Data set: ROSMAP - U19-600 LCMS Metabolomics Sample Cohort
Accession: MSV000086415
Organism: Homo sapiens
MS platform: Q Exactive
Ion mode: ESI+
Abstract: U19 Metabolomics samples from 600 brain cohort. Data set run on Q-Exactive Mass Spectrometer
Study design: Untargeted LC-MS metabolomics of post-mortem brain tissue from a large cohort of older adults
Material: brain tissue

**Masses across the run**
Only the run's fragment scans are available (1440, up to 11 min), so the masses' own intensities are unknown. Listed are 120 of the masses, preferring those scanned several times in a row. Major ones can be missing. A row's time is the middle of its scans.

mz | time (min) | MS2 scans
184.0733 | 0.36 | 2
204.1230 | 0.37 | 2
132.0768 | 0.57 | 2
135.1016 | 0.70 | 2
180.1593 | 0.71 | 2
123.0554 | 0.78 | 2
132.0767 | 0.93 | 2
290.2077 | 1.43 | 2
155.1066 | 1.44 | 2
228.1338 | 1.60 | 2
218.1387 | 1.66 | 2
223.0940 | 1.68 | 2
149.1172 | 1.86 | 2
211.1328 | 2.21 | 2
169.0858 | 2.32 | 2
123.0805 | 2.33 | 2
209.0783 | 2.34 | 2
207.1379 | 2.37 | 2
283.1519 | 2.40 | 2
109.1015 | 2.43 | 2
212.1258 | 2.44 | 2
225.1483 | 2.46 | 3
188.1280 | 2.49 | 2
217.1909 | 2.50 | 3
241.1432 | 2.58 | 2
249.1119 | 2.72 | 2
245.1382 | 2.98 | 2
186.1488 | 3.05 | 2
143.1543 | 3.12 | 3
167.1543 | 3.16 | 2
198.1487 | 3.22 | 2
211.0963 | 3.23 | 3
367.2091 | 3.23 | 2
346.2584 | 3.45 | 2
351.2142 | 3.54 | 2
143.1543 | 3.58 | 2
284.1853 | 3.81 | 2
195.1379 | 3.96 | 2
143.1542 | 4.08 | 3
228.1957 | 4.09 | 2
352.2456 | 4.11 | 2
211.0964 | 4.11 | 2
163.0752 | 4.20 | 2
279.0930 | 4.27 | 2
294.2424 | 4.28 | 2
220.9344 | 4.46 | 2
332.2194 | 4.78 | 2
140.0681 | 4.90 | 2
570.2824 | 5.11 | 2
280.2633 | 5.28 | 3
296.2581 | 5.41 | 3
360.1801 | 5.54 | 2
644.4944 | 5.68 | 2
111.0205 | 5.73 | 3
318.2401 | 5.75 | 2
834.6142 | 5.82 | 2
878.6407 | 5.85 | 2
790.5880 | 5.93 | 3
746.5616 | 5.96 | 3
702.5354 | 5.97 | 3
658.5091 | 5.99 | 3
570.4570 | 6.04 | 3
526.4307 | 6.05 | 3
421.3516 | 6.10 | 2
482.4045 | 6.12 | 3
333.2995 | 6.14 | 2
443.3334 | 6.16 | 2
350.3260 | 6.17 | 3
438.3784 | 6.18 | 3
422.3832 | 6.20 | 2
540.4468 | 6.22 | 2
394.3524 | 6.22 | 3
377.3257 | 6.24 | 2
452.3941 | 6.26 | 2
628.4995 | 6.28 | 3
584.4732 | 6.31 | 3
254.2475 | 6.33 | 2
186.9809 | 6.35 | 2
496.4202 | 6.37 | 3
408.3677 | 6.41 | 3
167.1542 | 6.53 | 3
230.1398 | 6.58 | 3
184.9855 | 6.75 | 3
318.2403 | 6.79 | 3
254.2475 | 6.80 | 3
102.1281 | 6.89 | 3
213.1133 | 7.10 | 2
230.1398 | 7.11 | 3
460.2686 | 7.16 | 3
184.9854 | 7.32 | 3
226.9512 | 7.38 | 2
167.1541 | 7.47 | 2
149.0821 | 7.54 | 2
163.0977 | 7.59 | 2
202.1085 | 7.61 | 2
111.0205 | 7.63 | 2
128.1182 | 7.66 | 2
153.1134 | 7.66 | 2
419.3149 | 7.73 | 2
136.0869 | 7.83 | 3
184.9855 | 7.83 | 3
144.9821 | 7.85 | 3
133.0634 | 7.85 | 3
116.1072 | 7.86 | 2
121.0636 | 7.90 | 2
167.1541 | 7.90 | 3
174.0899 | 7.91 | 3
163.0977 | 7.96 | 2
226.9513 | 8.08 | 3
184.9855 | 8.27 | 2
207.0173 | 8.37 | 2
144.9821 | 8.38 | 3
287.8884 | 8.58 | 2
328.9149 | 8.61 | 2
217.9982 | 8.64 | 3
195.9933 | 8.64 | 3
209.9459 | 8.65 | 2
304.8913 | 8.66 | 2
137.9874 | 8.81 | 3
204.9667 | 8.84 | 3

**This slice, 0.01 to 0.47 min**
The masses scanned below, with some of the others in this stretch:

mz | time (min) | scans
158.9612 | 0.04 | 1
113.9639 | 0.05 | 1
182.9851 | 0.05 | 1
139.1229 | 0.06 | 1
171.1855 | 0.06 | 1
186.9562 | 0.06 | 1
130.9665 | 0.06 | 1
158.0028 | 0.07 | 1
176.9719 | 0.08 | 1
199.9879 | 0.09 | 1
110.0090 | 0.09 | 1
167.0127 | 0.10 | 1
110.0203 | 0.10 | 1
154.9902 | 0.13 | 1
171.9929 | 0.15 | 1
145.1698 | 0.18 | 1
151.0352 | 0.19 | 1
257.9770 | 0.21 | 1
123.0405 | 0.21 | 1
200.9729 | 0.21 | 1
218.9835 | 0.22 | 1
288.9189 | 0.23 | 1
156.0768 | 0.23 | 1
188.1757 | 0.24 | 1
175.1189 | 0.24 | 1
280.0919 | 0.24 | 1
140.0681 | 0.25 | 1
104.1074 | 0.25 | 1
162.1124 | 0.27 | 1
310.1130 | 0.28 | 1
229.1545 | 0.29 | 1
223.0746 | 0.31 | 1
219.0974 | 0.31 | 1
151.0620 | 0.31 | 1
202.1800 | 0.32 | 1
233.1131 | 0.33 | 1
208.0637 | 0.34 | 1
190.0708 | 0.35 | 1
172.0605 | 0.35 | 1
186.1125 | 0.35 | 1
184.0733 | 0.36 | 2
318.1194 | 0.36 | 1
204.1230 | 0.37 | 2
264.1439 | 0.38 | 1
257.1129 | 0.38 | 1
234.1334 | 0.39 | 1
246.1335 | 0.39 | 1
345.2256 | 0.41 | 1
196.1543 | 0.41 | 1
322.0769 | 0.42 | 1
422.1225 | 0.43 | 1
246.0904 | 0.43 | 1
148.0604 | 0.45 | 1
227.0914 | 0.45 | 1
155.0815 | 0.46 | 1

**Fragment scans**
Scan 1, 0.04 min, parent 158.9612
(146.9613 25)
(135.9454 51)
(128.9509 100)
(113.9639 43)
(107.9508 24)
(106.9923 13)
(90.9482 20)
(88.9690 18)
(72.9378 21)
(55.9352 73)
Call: Likely inorganic or metal-containing ion. Estimated probability 0.80.

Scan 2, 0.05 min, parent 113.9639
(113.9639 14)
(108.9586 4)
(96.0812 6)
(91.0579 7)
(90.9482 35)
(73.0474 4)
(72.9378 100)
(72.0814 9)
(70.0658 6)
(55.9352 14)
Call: Reads as iron adduct ion (FeC2H4NO+). Estimated probability 0.97.

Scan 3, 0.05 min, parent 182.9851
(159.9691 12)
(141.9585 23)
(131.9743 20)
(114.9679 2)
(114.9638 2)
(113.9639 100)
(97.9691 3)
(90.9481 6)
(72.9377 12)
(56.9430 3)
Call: Likely inorganic or metal-containing ion. Estimated probability 0.80.

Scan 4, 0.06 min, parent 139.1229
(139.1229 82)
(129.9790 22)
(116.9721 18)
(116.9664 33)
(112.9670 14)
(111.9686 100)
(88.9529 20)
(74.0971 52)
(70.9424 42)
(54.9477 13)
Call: Ion formula probably C8H15N2+. Another ion of the same compound would help confirm this. Much of the strong signal is not assigned to this ion.

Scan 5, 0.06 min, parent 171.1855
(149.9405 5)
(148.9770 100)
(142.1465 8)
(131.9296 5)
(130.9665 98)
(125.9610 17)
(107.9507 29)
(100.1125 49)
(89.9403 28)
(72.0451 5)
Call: The ion is C10H23N2+. This scan alone may not settle the call. Much of the strong signal is not assigned to this ion.

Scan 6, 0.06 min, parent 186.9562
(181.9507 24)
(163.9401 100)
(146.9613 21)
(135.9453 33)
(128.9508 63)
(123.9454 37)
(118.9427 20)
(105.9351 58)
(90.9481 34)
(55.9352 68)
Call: Likely inorganic or metal-containing ion. Estimated probability 0.80.

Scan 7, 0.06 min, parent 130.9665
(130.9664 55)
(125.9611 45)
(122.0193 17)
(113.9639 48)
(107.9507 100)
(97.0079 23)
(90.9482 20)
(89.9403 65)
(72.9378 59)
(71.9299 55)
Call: Reads as iron adduct ion (FeC2H5NO2+). Estimated probability 0.97.

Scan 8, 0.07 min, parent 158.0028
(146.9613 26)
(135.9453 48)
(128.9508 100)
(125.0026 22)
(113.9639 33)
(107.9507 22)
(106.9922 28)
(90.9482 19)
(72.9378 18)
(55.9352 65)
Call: Likely inorganic or metal-containing ion. Estimated probability 0.80.

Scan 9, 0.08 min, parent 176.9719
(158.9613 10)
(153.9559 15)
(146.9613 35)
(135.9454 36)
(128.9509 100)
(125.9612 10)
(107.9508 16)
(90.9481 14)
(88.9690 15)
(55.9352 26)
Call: Likely inorganic or metal-containing ion. Estimated probability 0.80.

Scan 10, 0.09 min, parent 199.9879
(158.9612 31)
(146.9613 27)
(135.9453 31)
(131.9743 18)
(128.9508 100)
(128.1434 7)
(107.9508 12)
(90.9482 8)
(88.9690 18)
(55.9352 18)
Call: Likely inorganic or metal-containing ion. Estimated probability 0.80.

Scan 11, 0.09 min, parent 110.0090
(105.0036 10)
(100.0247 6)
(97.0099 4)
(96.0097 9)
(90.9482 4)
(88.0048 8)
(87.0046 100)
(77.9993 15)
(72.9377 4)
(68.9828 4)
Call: Reads as magnesium adduct ion (MgC3H4NO2+). Estimated probability 0.94.

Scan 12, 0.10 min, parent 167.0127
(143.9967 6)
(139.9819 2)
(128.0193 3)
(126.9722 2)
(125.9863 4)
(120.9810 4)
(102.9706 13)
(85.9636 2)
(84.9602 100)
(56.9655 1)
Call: Likely inorganic or metal-containing ion. Estimated probability 0.80.

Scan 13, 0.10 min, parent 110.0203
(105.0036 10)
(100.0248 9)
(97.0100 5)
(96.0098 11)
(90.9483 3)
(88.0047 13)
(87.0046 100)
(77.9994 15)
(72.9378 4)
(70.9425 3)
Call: Likely inorganic or metal-containing ion. This scan alone may not settle the call. Estimated probability 0.89.

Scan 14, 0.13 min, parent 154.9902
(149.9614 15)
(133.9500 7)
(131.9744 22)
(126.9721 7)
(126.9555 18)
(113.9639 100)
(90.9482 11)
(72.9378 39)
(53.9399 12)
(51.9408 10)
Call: Likely inorganic or metal-containing ion. Estimated probability 0.80.

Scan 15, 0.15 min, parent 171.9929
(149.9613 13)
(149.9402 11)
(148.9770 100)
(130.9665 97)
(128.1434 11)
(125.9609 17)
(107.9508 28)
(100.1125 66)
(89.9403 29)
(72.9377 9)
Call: Likely inorganic or metal-containing ion. Estimated probability 0.80.

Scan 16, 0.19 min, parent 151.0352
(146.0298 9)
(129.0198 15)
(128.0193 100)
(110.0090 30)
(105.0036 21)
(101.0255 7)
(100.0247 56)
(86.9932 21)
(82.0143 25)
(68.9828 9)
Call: Reads as magnesium adduct ion (MgC5H7N2O2+). Estimated probability 0.79.

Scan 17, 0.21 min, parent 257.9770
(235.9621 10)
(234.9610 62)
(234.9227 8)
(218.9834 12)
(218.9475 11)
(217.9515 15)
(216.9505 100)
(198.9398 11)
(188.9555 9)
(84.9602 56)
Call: Likely inorganic or metal-containing ion. Estimated probability 0.80.

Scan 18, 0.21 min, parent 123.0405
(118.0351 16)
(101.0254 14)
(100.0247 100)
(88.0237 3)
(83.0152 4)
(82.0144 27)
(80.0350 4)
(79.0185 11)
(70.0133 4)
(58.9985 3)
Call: Reads as magnesium adduct ion (MgC4H7N2O+). Estimated probability 0.60.

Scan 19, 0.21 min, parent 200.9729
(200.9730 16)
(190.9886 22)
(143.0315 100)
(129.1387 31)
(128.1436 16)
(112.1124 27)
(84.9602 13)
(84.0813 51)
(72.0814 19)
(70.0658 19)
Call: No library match. No formula scored well.

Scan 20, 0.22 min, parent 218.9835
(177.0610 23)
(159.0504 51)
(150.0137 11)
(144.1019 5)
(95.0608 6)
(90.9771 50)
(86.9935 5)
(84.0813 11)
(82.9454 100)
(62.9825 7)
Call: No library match. No formula scored well.

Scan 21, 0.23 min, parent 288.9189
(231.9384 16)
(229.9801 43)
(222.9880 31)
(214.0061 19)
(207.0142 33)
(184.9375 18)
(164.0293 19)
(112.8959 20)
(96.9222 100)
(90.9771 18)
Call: Likely inorganic or metal-containing ion. Estimated probability 0.80.

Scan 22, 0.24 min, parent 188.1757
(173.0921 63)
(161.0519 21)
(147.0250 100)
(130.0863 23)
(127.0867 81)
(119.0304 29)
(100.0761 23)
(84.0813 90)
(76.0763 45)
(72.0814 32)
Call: The ion is C9H22N3O+. Much of the strong signal is not assigned to this ion.

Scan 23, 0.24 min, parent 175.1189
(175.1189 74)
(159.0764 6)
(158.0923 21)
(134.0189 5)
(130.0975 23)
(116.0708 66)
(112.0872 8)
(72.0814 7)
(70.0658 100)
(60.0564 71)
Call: Tentatively Arginine, NC(N)=NCCCC(N)C(=O)O (C6H14N4O2, [M+H]+). Estimated probability 0.69. Class: Carboxylic acids and derivatives.
Structure candidates for C6H14N4O2 [M+H]+, most likely first:
Arginine, NC(N)=NCCCC(N)C(=O)O: 0.69
not listed: 0.31
Annotated peaks:
175.1189 = C6H15N4O2+ (precursor)
158.0923 = C6H12N3O2+ (loss of NH3)
130.0975 = C5H12N3O+ (loss of CH3NO)
116.0708 = C5H10NO2+ (loss of CH5N3)
112.0872 = C5H10N3+ (loss of CH5NO2)
72.0814 = C4H10N+
70.0658 = C4H8N+

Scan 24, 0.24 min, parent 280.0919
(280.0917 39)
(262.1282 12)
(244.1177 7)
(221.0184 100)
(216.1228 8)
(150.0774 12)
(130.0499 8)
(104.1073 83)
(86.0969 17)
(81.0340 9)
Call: Likely Glycero-3-phosphocholine, C[N+](C)(C)CCOP(=O)([O-])OCC(O)CO (C8H20NO6P, [M+Na]+). Estimated probability 0.89. Class: Glycerophospholipids.
Structure candidates for C8H20NO6P [M+Na]+, most likely first:
Glycero-3-phosphocholine, C[N+](C)(C)CCOP(=O)([O-])OCC(O)CO: 0.89
not listed: 0.11
Annotated peaks:
280.0917 = C8H20NNaO6P+ (precursor)
221.0184 = C5H11NaO6P+ (piece *CCOP(=O)([O-])OCC(O)CO)
130.0499 = C5H8NO3+
104.1073 = C5H14NO+ choline
86.0969 = C5H12N+
81.0340 = C5H5O+

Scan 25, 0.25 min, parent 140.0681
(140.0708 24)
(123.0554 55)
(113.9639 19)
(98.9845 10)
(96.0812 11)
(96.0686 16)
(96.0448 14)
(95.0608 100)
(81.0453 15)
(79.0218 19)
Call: The ion is C5H11NNaO2+. Another ion of the same compound would help confirm this. Much of the strong signal is not assigned to this ion.

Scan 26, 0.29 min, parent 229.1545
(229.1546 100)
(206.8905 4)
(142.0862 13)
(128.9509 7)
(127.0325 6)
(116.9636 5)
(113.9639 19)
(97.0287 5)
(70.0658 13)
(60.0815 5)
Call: Ion formula probably C11H21N2O3+. This scan alone may not settle the call.

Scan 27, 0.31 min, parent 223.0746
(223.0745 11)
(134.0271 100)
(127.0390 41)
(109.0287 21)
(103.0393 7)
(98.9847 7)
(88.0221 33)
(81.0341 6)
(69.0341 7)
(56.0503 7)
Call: Likely Cystathionine, NC(CCSCC(N)C(=O)O)C(=O)O (C7H14N2O4S, [M+H]+). Estimated probability 0.82. Class: Carboxylic acids and derivatives.
Structure candidates for C7H14N2O4S [M+H]+, most likely first:
Cystathionine, NC(CCSCC(N)C(=O)O)C(=O)O: 0.82
not listed: 0.18
Annotated peaks:
223.0745 = C7H15N2O4S+ (precursor)
134.0271 = C4H8NO2S+ (loss of C3H7NO2)
127.0390 = C6H7O3+
109.0287 = C6H5O2+
103.0393 = C4H7O3+
88.0221 = C3H6NS+
81.0341 = C5H5O+
69.0341 = C4H5O+
56.0503 = C3H6N+

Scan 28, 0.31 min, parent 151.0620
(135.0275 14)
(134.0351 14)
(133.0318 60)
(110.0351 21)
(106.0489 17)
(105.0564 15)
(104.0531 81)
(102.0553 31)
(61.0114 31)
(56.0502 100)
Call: Ion formula probably C6H7N4O+. Much of the strong signal is not assigned to this ion.

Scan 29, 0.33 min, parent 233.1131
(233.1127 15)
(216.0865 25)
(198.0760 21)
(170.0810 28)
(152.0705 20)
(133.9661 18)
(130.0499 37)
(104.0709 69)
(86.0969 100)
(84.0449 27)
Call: Likely formula C9H16N2O5 ([M+H]+, ion C9H17N2O5+). Estimated probability 0.82. Class: Carboxylic acids and derivatives.
Annotated peaks:
233.1127 = C9H17N2O5+ (precursor)
216.0865 = C9H14NO5+ (loss of NH3)
198.0760 = C9H12NO4+ (loss of H2O + NH3)
170.0810 = C8H12NO3+ (loss of CH5NO2)
152.0705 = C8H10NO2+
130.0499 = C5H8NO3+
104.0709 = C4H10NO2+
86.0969 = C5H12N+
84.0449 = C4H6NO+

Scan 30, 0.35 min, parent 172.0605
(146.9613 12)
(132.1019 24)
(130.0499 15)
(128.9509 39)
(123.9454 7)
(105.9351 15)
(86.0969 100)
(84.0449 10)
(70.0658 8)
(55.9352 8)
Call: The ion is C7H10NO4+. Another ion of the same compound would help confirm this. Much of the strong signal is not assigned to this ion.

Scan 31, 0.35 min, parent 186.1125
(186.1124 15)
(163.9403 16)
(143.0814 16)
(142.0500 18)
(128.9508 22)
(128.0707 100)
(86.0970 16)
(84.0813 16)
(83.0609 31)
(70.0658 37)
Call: Ion formula probably C9H16NO3+. Estimated probability 0.80.
Annotated peaks:
186.1124 = C9H16NO3+ (precursor)
142.0500 = C6H8NO3+ (loss of C3H8)
128.0707 = C6H10NO2+ (loss of C3H6O)
86.0970 = C5H12N+
84.0813 = C5H10N+
70.0658 = C4H8N+

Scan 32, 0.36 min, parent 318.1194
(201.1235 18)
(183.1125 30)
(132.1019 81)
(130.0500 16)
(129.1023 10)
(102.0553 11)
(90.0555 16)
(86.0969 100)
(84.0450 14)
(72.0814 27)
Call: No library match. No formula scored well. By mass alone: 132.1019 C6H14NO2+, 130.0500 C5H8NO3+, 102.0553 C4H8NO2+, 90.0555 C3H8NO2+, 86.0969 C5H12N+, 84.0450 C4H6NO+. Commonly read as 86.0969 (leucine or isoleucine immonium), though other structures fit.

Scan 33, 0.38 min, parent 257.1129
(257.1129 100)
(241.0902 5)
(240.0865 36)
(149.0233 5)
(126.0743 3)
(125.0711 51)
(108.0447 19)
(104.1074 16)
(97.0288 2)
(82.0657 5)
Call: Tentatively 1-(beta-Ribofuranosyl)-1,4-dihydronicotinamide, NC(=O)C1=CN(C2OC(CO)C(O)C2O)C=CC1 (C11H16N2O5, [M+H]+). Estimated probability 0.53.
Structure candidates for C11H16N2O5 [M+H]+, most likely first:
1-(beta-Ribofuranosyl)-1,4-dihydronicotinamide, NC(=O)C1=CN(C2OC(CO)C(O)C2O)C=CC1: 0.53
O=C(NC1OC(CO)C(O)C1O)C1=CN=CCC1: 0.04
not listed: 0.43
Annotated peaks:
257.1129 = C11H17N2O5+ (precursor)
240.0865 = C11H14NO5+ (loss of NH3)
149.0233 = C8H5O3+
125.0711 = C6H9N2O+
108.0447 = C6H6NO+
104.1074 = C5H14NO+
97.0288 = C5H5O2+
82.0657 = C5H8N+

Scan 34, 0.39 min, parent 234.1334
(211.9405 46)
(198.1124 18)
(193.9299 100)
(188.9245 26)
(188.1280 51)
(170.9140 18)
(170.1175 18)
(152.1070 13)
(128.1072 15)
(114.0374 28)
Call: Likely formula C10H19NO5 ([M+H]+, ion C10H20NO5+). Much of the strong signal is not assigned to this ion.

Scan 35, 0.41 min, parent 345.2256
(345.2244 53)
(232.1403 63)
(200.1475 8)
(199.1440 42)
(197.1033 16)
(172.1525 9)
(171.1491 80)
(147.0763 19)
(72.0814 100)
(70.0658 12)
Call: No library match. No formula scored well. By mass alone: 171.1491 C9H19N2O+.

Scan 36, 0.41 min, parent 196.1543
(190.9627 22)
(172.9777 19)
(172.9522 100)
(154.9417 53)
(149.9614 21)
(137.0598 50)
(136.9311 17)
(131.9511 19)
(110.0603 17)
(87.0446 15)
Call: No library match. No formula scored well.

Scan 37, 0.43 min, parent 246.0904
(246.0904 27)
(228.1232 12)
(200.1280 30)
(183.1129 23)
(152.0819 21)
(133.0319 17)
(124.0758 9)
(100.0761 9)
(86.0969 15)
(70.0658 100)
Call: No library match. No formula scored well. By mass alone: 152.0819 C7H10N3O+, 124.0758 C7H10NO+, 100.0761 C5H10NO+, 86.0969 C5H12N+.

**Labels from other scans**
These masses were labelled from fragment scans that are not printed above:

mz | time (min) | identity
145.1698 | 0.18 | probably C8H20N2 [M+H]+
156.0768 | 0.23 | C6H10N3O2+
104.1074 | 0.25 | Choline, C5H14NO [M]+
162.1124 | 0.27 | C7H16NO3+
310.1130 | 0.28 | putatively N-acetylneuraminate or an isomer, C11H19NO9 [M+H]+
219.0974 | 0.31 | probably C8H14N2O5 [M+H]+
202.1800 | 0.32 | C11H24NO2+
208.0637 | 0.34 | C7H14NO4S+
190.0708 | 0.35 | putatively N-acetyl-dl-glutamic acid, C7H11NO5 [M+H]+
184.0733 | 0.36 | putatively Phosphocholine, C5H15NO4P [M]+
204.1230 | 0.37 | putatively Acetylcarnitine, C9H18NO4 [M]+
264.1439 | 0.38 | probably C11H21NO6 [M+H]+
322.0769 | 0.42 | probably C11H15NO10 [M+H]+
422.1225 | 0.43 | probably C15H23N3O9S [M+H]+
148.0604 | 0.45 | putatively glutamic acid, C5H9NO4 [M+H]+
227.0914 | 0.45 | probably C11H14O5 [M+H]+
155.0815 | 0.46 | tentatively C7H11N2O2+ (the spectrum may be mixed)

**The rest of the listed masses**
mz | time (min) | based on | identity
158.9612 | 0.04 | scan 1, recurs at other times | probably an inorganic or metal-containing ion (perhaps background, or a peak's tail)
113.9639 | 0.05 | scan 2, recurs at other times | probably an iron adduct ion (perhaps background, or a peak's tail)
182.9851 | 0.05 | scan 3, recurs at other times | probably an inorganic or metal-containing ion (perhaps background, or a peak's tail)
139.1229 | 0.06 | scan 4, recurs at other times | tentatively C8H15N2+ (the spectrum may be mixed) (perhaps background, or a peak's tail)
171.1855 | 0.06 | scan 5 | probably C10H23N2+ (the spectrum may be mixed)
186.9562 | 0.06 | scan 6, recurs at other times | probably an inorganic or metal-containing ion (perhaps background, or a peak's tail)
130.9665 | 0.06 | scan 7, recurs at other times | probably an iron adduct ion (perhaps background, or a peak's tail)
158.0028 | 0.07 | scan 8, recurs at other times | probably an inorganic or metal-containing ion (perhaps background, or a peak's tail)
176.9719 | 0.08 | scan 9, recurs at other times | probably an inorganic or metal-containing ion (perhaps background, or a peak's tail)
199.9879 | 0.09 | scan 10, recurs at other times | probably an inorganic or metal-containing ion (perhaps background, or a peak's tail)
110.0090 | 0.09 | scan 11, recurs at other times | probably a magnesium adduct ion (perhaps background, or a peak's tail)
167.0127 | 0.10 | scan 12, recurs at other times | probably an inorganic or metal-containing ion (perhaps background, or a peak's tail)
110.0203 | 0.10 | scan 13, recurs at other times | probably an inorganic or metal-containing ion (perhaps background, or a peak's tail)
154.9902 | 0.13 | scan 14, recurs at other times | probably an inorganic or metal-containing ion (perhaps background, or a peak's tail)
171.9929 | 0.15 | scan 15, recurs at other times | probably an inorganic or metal-containing ion (perhaps background, or a peak's tail)
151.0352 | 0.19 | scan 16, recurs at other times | probably a magnesium adduct ion (perhaps background, or a peak's tail)
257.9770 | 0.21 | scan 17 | probably an inorganic or metal-containing ion
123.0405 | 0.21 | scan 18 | probably a magnesium adduct ion
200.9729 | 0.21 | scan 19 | unlabelled
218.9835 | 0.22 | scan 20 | unlabelled
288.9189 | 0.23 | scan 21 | probably an inorganic or metal-containing ion
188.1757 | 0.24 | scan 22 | probably C9H22N3O+ (the spectrum may be mixed)
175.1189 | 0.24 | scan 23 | tentatively Arginine, C6H14N4O2 [M+H]+
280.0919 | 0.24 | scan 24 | likely Glycero-3-phosphocholine, C8H20NO6P [M+Na]+
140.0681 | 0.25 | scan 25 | probably C5H11NNaO2+ (the spectrum may be mixed)
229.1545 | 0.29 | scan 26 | tentatively C11H21N2O3+
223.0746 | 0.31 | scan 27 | likely Cystathionine, C7H14N2O4S [M+H]+
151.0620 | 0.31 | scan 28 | tentatively C6H7N4O+ (the spectrum may be mixed)
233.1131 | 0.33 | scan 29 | probably C9H16N2O5 [M+H]+
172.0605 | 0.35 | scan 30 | probably C7H10NO4+ (the spectrum may be mixed)
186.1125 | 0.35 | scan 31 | tentatively C9H16NO3+
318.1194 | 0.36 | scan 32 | unlabelled
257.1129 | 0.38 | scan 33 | tentatively 1-(beta-Ribofuranosyl)-1,4-dihydronicotinamide, C11H16N2O5 [M+H]+
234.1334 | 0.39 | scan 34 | probably C10H19NO5 [M+H]+ (the spectrum may be mixed)
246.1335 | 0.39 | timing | probably [M+H-H2O]+ of the molecule that gives 264.1439 (C11H21NO6)
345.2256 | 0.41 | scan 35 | unlabelled
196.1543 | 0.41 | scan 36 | unlabelled
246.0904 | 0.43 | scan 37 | unlabelled

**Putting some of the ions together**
- At 0.38 min, 2 masses probably come from one molecule, C11H21NO6: 264.1439 [M+H]+ and 246.1335 [M+H-H2O]+.